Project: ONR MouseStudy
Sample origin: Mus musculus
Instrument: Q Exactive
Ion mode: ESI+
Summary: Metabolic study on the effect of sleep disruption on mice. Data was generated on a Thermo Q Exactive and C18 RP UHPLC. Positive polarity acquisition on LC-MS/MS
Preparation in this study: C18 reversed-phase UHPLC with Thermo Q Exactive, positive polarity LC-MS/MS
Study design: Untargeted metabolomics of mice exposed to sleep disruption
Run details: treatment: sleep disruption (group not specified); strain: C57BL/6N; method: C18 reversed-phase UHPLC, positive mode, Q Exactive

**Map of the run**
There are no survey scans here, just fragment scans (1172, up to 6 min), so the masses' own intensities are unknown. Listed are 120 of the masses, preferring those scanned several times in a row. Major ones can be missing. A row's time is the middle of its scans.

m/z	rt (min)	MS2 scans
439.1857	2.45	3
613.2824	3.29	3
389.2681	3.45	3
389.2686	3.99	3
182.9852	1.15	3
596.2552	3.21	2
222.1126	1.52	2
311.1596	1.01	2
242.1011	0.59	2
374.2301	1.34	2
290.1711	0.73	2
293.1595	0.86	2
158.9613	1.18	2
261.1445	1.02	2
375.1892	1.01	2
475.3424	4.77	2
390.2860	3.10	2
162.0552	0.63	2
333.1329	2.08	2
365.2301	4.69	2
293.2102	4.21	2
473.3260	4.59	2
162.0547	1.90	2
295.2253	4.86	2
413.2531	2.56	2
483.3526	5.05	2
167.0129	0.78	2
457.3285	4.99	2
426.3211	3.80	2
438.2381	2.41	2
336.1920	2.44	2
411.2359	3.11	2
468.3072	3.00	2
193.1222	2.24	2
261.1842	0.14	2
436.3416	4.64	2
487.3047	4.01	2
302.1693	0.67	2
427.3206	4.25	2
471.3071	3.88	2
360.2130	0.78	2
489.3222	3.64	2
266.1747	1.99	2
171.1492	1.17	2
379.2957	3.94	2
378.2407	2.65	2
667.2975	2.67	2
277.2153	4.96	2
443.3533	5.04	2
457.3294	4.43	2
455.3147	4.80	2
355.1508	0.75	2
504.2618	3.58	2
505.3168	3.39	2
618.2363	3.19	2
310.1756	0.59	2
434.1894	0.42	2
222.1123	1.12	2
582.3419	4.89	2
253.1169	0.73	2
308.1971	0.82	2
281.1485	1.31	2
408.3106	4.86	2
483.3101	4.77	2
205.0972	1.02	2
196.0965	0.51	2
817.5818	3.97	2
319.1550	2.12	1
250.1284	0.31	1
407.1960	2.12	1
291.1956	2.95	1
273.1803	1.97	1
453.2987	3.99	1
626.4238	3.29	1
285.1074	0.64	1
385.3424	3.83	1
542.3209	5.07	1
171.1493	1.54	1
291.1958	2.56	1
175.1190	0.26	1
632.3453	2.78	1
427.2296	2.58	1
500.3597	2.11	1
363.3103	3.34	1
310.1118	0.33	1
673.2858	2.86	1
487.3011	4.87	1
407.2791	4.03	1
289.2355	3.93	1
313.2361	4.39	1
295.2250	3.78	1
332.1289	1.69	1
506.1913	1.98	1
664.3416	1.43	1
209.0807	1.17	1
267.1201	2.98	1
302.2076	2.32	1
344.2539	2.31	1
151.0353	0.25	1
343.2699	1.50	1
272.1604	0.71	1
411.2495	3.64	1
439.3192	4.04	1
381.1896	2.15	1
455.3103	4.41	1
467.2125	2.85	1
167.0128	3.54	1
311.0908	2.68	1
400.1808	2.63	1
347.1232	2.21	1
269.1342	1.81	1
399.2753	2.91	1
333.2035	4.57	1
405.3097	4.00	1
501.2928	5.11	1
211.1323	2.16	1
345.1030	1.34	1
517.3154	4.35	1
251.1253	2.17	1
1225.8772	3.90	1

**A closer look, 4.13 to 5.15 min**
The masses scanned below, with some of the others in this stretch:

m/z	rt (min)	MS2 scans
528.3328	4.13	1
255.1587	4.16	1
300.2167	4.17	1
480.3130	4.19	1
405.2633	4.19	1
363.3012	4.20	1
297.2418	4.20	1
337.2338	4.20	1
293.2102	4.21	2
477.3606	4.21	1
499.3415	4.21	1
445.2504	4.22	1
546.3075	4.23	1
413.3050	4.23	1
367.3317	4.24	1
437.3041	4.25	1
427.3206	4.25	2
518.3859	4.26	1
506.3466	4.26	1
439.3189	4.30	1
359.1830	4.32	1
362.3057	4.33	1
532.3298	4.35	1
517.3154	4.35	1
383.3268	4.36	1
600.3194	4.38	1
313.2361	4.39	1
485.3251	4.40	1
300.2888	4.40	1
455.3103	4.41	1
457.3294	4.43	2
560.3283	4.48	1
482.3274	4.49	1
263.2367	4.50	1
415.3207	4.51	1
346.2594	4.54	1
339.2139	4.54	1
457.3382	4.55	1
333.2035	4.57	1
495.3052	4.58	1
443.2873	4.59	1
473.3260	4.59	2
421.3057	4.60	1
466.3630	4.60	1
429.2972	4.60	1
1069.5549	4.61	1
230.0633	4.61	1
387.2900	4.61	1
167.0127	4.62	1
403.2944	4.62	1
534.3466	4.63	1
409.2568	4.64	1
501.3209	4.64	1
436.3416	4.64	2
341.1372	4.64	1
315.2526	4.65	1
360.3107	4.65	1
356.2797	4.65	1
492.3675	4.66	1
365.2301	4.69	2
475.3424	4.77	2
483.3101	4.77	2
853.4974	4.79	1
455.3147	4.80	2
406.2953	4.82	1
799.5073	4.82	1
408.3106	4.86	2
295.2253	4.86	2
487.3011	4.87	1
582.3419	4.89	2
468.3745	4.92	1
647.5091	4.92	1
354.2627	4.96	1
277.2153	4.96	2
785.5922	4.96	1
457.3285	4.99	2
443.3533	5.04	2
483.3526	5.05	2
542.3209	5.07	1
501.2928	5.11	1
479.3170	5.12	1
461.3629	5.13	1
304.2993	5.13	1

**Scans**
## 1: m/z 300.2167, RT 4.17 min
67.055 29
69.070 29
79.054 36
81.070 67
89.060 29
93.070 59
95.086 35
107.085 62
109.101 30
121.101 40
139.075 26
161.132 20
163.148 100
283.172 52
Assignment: Ion C16H30NO4+, likely [M+NH4]+ of C16H26O4; structure open. (p = 0.98).
Assigned peaks:
m/z 163.148 C12H19+ (C4H11NO4 lost)
m/z 161.132 C12H17+
m/z 139.075 C8H11O2+ (C8H19NO2 lost)
m/z 121.101 C9H13+ (C7H17NO4 lost)
m/z 109.101 C8H13+ (C8H17NO4 lost)
m/z 107.085 C8H11+ (C8H19NO4 lost)
m/z 95.086 C7H11+
m/z 93.070 C7H9+
m/z 81.070 C6H9+
m/z 79.054 C6H7+
m/z 69.070 C5H9+
m/z 67.055 C5H7+

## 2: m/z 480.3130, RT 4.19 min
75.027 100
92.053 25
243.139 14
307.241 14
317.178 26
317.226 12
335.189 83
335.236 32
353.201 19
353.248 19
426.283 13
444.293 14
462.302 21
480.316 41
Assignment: Ion C27H46NO4S+, likely [M+H]+ of C27H45NO4S; structure open. (p = 0.95). Likely class: Steroids and steroid derivatives.
Ranked candidates for C27H45NO4S [M+H]+:
CSCCNC(=O)CCC(C)C1CCC2C3C(O)CC4CC(O)CCC4(C)C3CC(=O)C12C (in silico), p=0.22
other, p=0.78
Assigned peaks:
m/z 480.316 C27H46NO4S+ (precursor)
m/z 462.302 C27H44NO3S+ (H2O lost)
m/z 444.293 C27H42NO2S+ (2 H2O lost)
m/z 426.283 C27H40NOS+ (3 H2O lost)
m/z 353.248 C24H33O2+
m/z 353.201 C19H31NO3S+•
m/z 335.236 C24H31O+
m/z 335.189 C19H29NO2S+•
m/z 317.226 C24H29+
m/z 317.178 C16H29O4S+ (C11H17N lost)
m/z 243.139 C16H19O2+
m/z 92.053 C3H10NS+
m/z 75.027 C3H7S+

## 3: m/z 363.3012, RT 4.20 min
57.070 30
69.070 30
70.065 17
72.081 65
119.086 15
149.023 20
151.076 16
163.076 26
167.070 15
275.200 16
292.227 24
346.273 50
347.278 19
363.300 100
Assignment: Ion C22H39N2O2+, likely [M+H]+ of C22H38N2O2; structure open. (p = 0.78).
Assigned peaks:
m/z 363.300 C22H39N2O2+ (precursor)
m/z 346.273 C22H36NO2+ (NH3 lost)
m/z 292.227 C18H30NO2+ (C4H9N lost)
m/z 275.200 C18H27O2+ (C4H12N2 lost)
m/z 163.076 C10H11O2+
m/z 151.076 C9H11O2+
m/z 119.086 C9H11+
m/z 72.081 C4H10N+
m/z 70.065 C4H8N+
m/z 69.070 C5H9+
m/z 57.070 C4H9+

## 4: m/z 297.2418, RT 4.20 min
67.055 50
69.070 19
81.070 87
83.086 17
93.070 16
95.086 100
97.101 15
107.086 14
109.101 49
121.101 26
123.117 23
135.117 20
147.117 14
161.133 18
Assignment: A weak lead: FA 18:1;O2, C18H34O4, [M+H-H2O]+. (p = 0.55).
Assigned peaks:
m/z 161.133 C12H17+
m/z 147.117 C11H15+
m/z 135.117 C10H15+ (C8H18O3 lost)
m/z 123.117 C9H15+ (C9H18O3 lost)
m/z 121.101 C9H13+ (C9H20O3 lost)
m/z 109.101 C8H13+ (C10H20O3 lost)
m/z 107.086 C8H11+ (C10H22O3 lost)
m/z 97.101 C7H13+
m/z 95.086 C7H11+
m/z 93.070 C7H9+
m/z 83.086 C6H11+
m/z 81.070 C6H9+
m/z 69.070 C5H9+
m/z 67.055 C5H7+

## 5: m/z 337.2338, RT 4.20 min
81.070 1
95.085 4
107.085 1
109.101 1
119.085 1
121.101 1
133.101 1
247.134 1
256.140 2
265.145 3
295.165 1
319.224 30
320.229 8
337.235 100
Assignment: Tentative composition C18H34NaO4+. (p = 0.72).
Assigned peaks:
m/z 337.235 C18H34NaO4+ (precursor)
m/z 319.224 C18H32NaO3+ (H2O lost)
m/z 133.101 C10H13+
m/z 109.101 C8H13+
m/z 107.085 C8H11+
m/z 95.085 C7H11+

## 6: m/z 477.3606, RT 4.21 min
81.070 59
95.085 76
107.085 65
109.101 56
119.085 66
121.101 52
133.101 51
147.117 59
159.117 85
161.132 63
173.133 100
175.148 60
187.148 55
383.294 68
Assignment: Fragments with one fitting formula: 173.133 C13H17+, 161.132 C12H17+, 159.117 C12H15+, 147.117 C11H15+, 133.101 C10H13+, 121.101 C9H13+, 119.085 C9H11+, 109.101 C8H13+, 107.085 C8H11+, 95.085 C7H11+, 81.070 C6H9+. Ranked ion formulas (unconfirmed): C26H53O5S+ 0.47; C28H50N2O2P+ 0.10.

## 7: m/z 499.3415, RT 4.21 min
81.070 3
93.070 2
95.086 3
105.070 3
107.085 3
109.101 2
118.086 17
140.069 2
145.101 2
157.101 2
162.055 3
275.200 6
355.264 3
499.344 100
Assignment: Tentative composition C31H47O5+. (p = 0.66).
Assigned peaks:
m/z 499.344 C31H47O5+ (precursor)
m/z 355.264 C24H35O2+ (C7H12O3 lost)
m/z 275.200 C18H27O2+
m/z 157.101 C12H13+
m/z 145.101 C11H13+
m/z 109.101 C8H13+
m/z 107.085 C8H11+
m/z 105.070 C8H9+
m/z 95.086 C7H11+
m/z 93.070 C7H9+
m/z 81.070 C6H9+

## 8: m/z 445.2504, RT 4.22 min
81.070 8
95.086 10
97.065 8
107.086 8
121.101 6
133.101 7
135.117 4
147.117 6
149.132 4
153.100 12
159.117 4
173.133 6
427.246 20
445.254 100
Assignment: Fragments with one fitting formula: 173.133 C13H17+, 159.117 C12H15+, 149.132 C11H17+, 147.117 C11H15+, 135.117 C10H15+, 133.101 C10H13+, 121.101 C9H13+, 107.086 C8H11+, 95.086 C7H11+, 81.070 C6H9+.

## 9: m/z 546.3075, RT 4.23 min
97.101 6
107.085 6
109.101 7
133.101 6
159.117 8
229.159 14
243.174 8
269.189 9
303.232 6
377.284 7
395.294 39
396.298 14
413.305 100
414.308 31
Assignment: Tentative composition C27H48NO8S+.

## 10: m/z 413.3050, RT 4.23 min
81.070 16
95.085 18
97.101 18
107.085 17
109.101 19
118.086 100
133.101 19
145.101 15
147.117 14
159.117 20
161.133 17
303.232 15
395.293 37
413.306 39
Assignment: Ion formula C27H41O3+; adduct and structure open. (p = 0.92). Likely class: Steroids and steroid derivatives.
Ranked candidates for C27H40O3 [M+H]+:
Calcipotriol, C=C1C(=CC=C2CCCC3(C)C2CCC3C(C)C=CC(O)C2CC2)CC(O)CC1O, p=0.10
other, p=0.90
Assigned peaks:
m/z 413.306 C27H41O3+ (precursor)
m/z 395.293 C27H39O2+ (H2O lost)
m/z 303.232 C20H31O2+ (C7H10O lost)
m/z 161.133 C12H17+
m/z 159.117 C12H15+
m/z 147.117 C11H15+
m/z 145.101 C11H13+
m/z 133.101 C10H13+
m/z 109.101 C8H13+
m/z 107.085 C8H11+
m/z 97.101 C7H13+
m/z 95.085 C7H11+
m/z 81.070 C6H9+

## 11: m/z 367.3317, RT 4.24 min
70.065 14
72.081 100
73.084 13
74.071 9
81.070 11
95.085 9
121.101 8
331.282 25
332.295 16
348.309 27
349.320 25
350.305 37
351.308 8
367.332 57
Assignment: Ion formula C22H43N2O2+; adduct and structure open. (p = 0.99).
Assigned peaks:
m/z 367.332 C22H43N2O2+ (precursor)
m/z 350.305 C22H40NO2+ (NH3 lost)
m/z 349.320 C22H41N2O+ (H2O lost)
m/z 332.295 C22H38NO+ (H2O + NH3 lost)
m/z 121.101 C9H13+
m/z 95.085 C7H11+
m/z 81.070 C6H9+
m/z 72.081 C4H10N+
m/z 70.065 C4H8N+

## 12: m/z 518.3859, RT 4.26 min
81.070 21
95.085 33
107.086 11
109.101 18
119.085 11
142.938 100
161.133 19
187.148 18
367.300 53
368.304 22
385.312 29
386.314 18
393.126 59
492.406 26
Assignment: Fragments with one fitting formula: 161.133 C12H17+, 119.085 C9H11+, 109.101 C8H13+, 107.086 C8H11+, 95.085 C7H11+, 81.070 C6H9+.

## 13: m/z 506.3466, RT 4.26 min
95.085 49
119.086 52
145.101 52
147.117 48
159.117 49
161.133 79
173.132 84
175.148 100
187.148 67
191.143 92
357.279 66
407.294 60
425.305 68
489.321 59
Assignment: Tentative composition C29H48NO6+. Another ion of the same compound would help confirm this. (p = 0.71).
Assigned peaks:
m/z 489.321 C29H45O6+ (NH3 lost)
m/z 425.305 C28H41O3+
m/z 407.294 C28H39O2+
m/z 357.279 C24H37O2+ (C5H11NO4 lost)
m/z 191.143 C13H19O+
m/z 187.148 C14H19+
m/z 175.148 C13H19+
m/z 173.132 C13H17+
m/z 161.133 C12H17+
m/z 159.117 C12H15+
m/z 147.117 C11H15+
m/z 145.101 C11H13+
m/z 119.086 C9H11+
m/z 95.085 C7H11+

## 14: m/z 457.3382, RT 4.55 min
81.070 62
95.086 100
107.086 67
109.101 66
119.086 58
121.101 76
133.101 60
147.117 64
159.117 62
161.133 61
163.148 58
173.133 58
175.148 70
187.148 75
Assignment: Tentative composition C23H45N4O5+. This spectrum alone may not be enough to confirm it. (p = 0.65).
Assigned peaks:
m/z 187.148 C14H19+
m/z 175.148 C13H19+
m/z 173.133 C13H17+
m/z 163.148 C12H19+
m/z 161.133 C12H17+
m/z 159.117 C12H15+
m/z 147.117 C11H15+
m/z 133.101 C10H13+
m/z 121.101 C9H13+
m/z 119.086 C9H11+
m/z 109.101 C8H13+
m/z 107.086 C8H11+
m/z 95.086 C7H11+
m/z 81.070 C6H9+

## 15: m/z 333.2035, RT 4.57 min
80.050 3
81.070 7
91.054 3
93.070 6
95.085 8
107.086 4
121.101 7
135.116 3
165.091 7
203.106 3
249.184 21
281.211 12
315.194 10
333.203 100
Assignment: Neutral losses: H2O to 315.194. Fragments with one fitting formula: 135.116 C10H15+, 121.101 C9H13+, 107.086 C8H11+, 95.085 C7H11+, 93.070 C7H9+, 91.054 C7H7+, 81.070 C6H9+, 80.050 C5H6N+. Ranked ion formulas (unconfirmed): C18H30NaO4+ 0.43.

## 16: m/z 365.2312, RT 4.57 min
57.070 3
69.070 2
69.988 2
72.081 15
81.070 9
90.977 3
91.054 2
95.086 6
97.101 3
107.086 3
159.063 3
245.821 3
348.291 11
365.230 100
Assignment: Tentative composition C21H33O5+. This scan alone may not settle the call.

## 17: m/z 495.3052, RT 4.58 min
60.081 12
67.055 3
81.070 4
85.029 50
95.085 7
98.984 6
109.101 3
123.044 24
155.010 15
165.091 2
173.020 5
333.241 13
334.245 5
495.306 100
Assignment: Fragments with one fitting formula: 109.101 C8H13+, 95.085 C7H11+, 85.029 C4H5O2+, 81.070 C6H9+, 67.055 C5H7+, 60.081 C3H10N+.

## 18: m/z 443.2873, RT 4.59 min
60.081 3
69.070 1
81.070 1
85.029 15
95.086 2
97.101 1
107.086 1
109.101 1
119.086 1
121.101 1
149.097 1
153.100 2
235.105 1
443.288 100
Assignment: Ion C24H40N2NaO4+, likely [M+Na]+ of C24H40N2O4; structure open. Another ion of the same compound would help confirm this. (p = 0.77).
Assigned peaks:
m/z 443.288 C24H40N2NaO4+ (precursor)
m/z 235.105 C10H16N2NaO3+
m/z 153.100 C6H14N2NaO+
m/z 149.097 C10H13O+
m/z 121.101 C9H13+
m/z 119.086 C9H11+
m/z 109.101 C8H13+
m/z 107.086 C8H11+
m/z 97.101 C7H13+
m/z 95.086 C7H11+
m/z 85.029 C4H5O2+
m/z 81.070 C6H9+
m/z 69.070 C5H9+
m/z 60.081 C3H10N+

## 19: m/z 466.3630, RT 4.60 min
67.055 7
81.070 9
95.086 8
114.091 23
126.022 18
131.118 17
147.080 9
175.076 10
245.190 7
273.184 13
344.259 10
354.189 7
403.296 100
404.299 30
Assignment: Fragments with one fitting formula: 95.086 C7H11+, 81.070 C6H9+, 67.055 C5H7+. Ranked ion formulas (unconfirmed): C26H48N3O4+ 0.12.

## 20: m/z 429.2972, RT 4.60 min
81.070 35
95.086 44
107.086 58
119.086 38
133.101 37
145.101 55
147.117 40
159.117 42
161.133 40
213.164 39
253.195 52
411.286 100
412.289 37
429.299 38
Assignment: Ion formula C27H41O4+; adduct and structure open. (p = 1.00).
Assigned peaks:
m/z 429.299 C27H41O4+ (precursor)
m/z 253.195 C19H25+ (C8H16O4 lost)
m/z 213.164 C16H21+
m/z 161.133 C12H17+
m/z 159.117 C12H15+
m/z 147.117 C11H15+
m/z 145.101 C11H13+
m/z 133.101 C10H13+
m/z 119.086 C9H11+
m/z 107.086 C8H11+
m/z 95.086 C7H11+
m/z 81.070 C6H9+

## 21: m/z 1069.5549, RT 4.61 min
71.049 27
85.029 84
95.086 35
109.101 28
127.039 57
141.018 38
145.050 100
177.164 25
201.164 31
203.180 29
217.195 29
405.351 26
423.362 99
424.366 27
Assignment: Likely Soyasaponin bg, CC1=C(O)C(=O)CC(OC2CC(C)(C)CC3C4=CCC5C6(C)CCC(OC7OC(C(=O)O)C(O)C(O)C7OC7OC(CO)C(O)C(O)C7OC7OC(C)C(O)C(O)C7O)C(C)(CO)C6CCC5(C)C4(C)CCC23C)O1 or a close isomer (C54H84O21, [M+H]+). (p = 0.90).
Ranked candidates:
Soyasaponin bg, CC1=C(O)C(=O)CC(OC2CC(C)(C)CC3C4=CCC5C6(C)CCC(OC7OC(C(=O)O)C(O)C(O)C7OC7OC(CO)C(O)C(O)C7OC7OC(C)C(O)C(O)C7O)C(C)(CO)C6CCC5(C)C4(C)CCC23C)O1 as [M+H]+, p=0.21
Primulic acid, CC1OC(OC2C(OC3CCC4(C)C(CCC5(C)C4CC=C4C6CC(C)(C)CCC6(CO)C(O)CC45C)C3(C)C)OC(C(=O)O)C(OC3OC(COC4OC(CO)C(O)C(O)C4O)C(O)C(O)C3O)C2O)C(O)C(O)C1O as [M+H-2H2O]+, p=0.03
other, p=0.76
Assigned peaks:
m/z 423.362 C30H47O+
m/z 405.351 C30H45+
m/z 217.195 C16H25+
m/z 203.180 C15H23+
m/z 201.164 C15H21+
m/z 177.164 C13H21+
m/z 145.050 C6H9O4+
m/z 141.018 C6H5O4+
m/z 127.039 C6H7O3+
m/z 109.101 C8H13+
m/z 95.086 C7H11+
m/z 85.029 C4H5O2+
m/z 71.049 C4H7O+

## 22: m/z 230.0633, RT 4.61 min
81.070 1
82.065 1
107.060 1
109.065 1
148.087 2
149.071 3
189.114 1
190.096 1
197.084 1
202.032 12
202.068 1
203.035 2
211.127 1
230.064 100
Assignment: Ion C13H12NOS+, likely [M+H]+ of C13H11NOS; structure open. This scan alone may not settle the call. (p = 0.85).
Ranked candidates for C13H11NOS [M+H]+:
CCN1C(=O)c2cccc3c(S)ccc1c23 (in silico), p=0.11
other, p=0.89
Assigned peaks:
m/z 230.064 C13H12NOS+ (precursor)
m/z 202.068 C12H12NS+ (CO lost)
m/z 202.032 C11H8NOS+ (C2H4 lost)
m/z 109.065 C7H9O+ (C6H3NS lost)
m/z 82.065 C5H8N+ (C8H4OS lost)

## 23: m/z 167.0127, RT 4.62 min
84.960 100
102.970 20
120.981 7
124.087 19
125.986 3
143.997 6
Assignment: Likely calcium adduct ion: CaC5H7N2O2+. (p = 0.89)

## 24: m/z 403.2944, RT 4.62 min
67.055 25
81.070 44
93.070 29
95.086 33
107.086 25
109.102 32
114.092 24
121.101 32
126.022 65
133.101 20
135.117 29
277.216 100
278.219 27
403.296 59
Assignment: Tentative composition C24H39N2O3+. Another ion of the same compound would help confirm this. (p = 0.78).
Assigned peaks:
m/z 403.296 C24H39N2O3+ (precursor)
m/z 277.216 C18H29O2+ (C6H10N2O lost)
m/z 135.117 C10H15+
m/z 133.101 C10H13+
m/z 121.101 C9H13+
m/z 114.092 C6H12NO+
m/z 109.102 C8H13+
m/z 107.086 C8H11+
m/z 95.086 C7H11+
m/z 93.070 C7H9+
m/z 81.070 C6H9+
m/z 67.055 C5H7+

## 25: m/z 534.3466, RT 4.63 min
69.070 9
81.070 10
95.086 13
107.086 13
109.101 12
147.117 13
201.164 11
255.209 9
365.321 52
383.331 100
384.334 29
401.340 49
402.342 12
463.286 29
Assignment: Ion C27H52NO7S+, likely [M+NH4]+ of C27H48O7S; structure open.

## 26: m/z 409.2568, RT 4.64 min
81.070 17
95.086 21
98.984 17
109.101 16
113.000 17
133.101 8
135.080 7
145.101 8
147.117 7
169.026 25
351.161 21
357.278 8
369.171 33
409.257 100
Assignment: Ion C21H38NaO6+, likely [M+Na]+ of C21H38O6; structure open. Another ion of the same compound would help confirm this. (p = 0.83).
Assigned peaks:
m/z 409.257 C21H38NaO6+ (precursor)
m/z 147.117 C11H15+
m/z 145.101 C11H13+
m/z 135.080 C9H11O+
m/z 133.101 C10H13+
m/z 109.101 C8H13+
m/z 95.086 C7H11+
m/z 81.070 C6H9+

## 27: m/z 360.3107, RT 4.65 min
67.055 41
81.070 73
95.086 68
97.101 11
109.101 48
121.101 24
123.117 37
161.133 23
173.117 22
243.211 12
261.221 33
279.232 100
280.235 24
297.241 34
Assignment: Ion C20H42NO4+, likely [M+NH4]+ of C20H38O4; structure open. (p = 0.87).
Assigned peaks:
m/z 297.241 C18H33O3+
m/z 279.232 C18H31O2+
m/z 261.221 C18H29O+
m/z 243.211 C18H27+
m/z 173.117 C9H17O3+ (C11H25NO lost)
m/z 161.133 C12H17+
m/z 123.117 C9H15+
m/z 121.101 C9H13+
m/z 109.101 C8H13+
m/z 97.101 C7H13+
m/z 95.086 C7H11+
m/z 81.070 C6H9+
m/z 67.055 C5H7+

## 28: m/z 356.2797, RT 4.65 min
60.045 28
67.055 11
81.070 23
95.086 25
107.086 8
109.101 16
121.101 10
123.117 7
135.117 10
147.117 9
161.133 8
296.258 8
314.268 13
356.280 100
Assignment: Ion C20H38NO4+, likely [M+H]+ of C20H37NO4; structure open. (p = 0.76).
Assigned peaks:
m/z 356.280 C20H38NO4+ (precursor)
m/z 314.268 C18H36NO3+ (C2H2O lost)
m/z 296.258 C18H34NO2+ (C2H4O2 lost)
m/z 161.133 C12H17+
m/z 147.117 C11H15+
m/z 135.117 C10H15+
m/z 123.117 C9H15+
m/z 121.101 C9H13+
m/z 109.101 C8H13+
m/z 107.086 C8H11+
m/z 95.086 C7H11+
m/z 81.070 C6H9+
m/z 67.055 C5H7+
m/z 60.045 C2H6NO+

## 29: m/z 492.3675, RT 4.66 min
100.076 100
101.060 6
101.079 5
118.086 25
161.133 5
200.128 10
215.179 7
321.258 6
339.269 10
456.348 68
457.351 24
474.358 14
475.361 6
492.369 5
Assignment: Likely Val-DCA, CC(C)C(NC(=O)CCC(C)C1CCC2C3CCC4CC(O)CCC4(C)C3CC(O)C12C)C(=O)O or a close isomer (C29H49NO5, [M+H]+). (p = 0.72). Likely class: Steroids and steroid derivatives.
Assigned peaks:
m/z 492.369 C29H50NO5+ (precursor)
m/z 474.358 C29H48NO4+ (H2O lost)
m/z 456.348 C29H46NO3+ (2 H2O lost)
m/z 215.179 C16H23+
m/z 200.128 C10H18NO3+
m/z 161.133 C12H17+
m/z 118.086 C5H12NO2+
m/z 101.060 C5H9O2+
m/z 100.076 C5H10NO+

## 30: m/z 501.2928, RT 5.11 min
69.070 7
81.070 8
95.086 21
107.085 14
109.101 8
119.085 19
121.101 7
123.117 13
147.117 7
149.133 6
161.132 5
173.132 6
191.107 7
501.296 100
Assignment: Fragments with one fitting formula: 173.132 C13H17+, 161.132 C12H17+, 149.133 C11H17+, 147.117 C11H15+, 123.117 C9H15+, 121.101 C9H13+, 119.085 C9H11+, 109.101 C8H13+, 107.085 C8H11+, 95.086 C7H11+, 81.070 C6H9+, 69.070 C5H9+.

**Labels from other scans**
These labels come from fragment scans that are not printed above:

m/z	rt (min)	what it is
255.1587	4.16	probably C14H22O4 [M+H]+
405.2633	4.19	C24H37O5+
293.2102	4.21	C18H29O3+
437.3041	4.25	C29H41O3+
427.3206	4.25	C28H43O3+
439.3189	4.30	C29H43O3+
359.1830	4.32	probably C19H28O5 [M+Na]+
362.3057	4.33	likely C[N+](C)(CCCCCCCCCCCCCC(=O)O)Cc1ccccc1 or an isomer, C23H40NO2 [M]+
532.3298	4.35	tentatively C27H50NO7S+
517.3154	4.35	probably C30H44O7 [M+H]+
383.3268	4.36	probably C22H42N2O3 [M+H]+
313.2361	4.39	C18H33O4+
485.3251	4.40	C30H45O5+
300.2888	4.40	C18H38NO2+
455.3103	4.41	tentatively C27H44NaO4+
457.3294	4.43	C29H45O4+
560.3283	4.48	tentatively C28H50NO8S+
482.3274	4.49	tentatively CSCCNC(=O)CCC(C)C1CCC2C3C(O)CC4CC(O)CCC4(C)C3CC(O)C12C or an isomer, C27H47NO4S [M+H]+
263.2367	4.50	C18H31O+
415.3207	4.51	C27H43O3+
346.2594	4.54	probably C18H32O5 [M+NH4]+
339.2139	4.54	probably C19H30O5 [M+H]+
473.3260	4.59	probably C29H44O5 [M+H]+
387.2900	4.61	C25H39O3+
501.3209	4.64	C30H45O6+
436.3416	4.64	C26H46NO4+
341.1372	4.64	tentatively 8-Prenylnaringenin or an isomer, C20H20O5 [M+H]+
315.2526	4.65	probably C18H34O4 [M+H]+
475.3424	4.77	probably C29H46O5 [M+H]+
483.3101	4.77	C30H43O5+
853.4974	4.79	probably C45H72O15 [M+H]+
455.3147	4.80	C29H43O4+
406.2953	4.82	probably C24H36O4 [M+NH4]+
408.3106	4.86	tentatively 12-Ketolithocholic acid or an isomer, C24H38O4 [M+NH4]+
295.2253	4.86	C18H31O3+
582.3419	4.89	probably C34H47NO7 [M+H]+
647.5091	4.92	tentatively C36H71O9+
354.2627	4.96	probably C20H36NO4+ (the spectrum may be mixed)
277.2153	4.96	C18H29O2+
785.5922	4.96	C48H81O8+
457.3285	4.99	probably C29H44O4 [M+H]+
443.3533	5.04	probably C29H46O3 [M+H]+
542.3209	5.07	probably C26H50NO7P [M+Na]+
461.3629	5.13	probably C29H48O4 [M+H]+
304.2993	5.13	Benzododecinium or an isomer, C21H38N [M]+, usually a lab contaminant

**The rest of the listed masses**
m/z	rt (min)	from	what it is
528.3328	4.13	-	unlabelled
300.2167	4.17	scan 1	probably C16H26O4 [M+NH4]+
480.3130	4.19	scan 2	probably C27H45NO4S [M+H]+
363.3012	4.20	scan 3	probably C22H38N2O2 [M+H]+
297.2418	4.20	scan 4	tentatively FA 18:1;O2, C18H34O4 [M+H-H2O]+
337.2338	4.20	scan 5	tentatively C18H34NaO4+
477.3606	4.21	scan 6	unlabelled
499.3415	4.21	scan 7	tentatively C31H47O5+
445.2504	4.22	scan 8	unlabelled
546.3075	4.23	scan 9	tentatively C27H48NO8S+
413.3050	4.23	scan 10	C27H41O3+
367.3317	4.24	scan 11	C22H43N2O2+
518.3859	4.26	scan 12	unlabelled
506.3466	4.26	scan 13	tentatively C29H48NO6+
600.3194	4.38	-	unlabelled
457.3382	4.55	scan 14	tentatively C23H45N4O5+
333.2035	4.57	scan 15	unlabelled
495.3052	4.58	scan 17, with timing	probably [M+Na]+ of the molecule that gives 473.3260 (C29H44O5)
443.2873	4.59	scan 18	probably C24H40N2O4 [M+Na]+
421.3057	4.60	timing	probably [M+H]+ of the molecule that gives 443.2873 (C24H40N2O4)
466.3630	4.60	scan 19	unlabelled
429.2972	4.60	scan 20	C27H41O4+
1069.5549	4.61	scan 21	likely Soyasaponin bg or an isomer, C54H84O21 [M+H]+
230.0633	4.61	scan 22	probably C13H11NOS [M+H]+
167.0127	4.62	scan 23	probably a calcium adduct ion
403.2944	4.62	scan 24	tentatively C24H39N2O3+
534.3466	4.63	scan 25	probably C27H48O7S [M+NH4]+
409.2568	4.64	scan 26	probably C21H38O6 [M+Na]+
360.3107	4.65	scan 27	probably C20H38O4 [M+NH4]+
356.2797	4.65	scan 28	probably C20H37NO4 [M+H]+
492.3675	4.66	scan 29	likely Val-DCA or an isomer, C29H49NO5 [M+H]+
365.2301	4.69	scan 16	tentatively C21H33O5+
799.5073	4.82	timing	probably [2M+Na]+ of the molecule that gives 406.2953 (C24H36O4)
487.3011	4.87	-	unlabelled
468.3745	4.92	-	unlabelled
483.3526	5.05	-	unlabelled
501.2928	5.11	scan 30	unlabelled
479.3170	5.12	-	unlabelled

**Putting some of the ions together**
- At 4.59 min, 2 masses probably come from one molecule, C24H40N2O4: 443.2873 [M+Na]+ and 421.3057 [M+H]+.
- At 4.59 min, 2 masses probably come from one molecule, C29H44O5: 473.3260 [M+H]+ and 495.3052 [M+Na]+.
- At 4.82 min, 2 masses probably come from one molecule, C24H36O4: 406.2953 [M+NH4]+ and 799.5073 [2M+Na]+.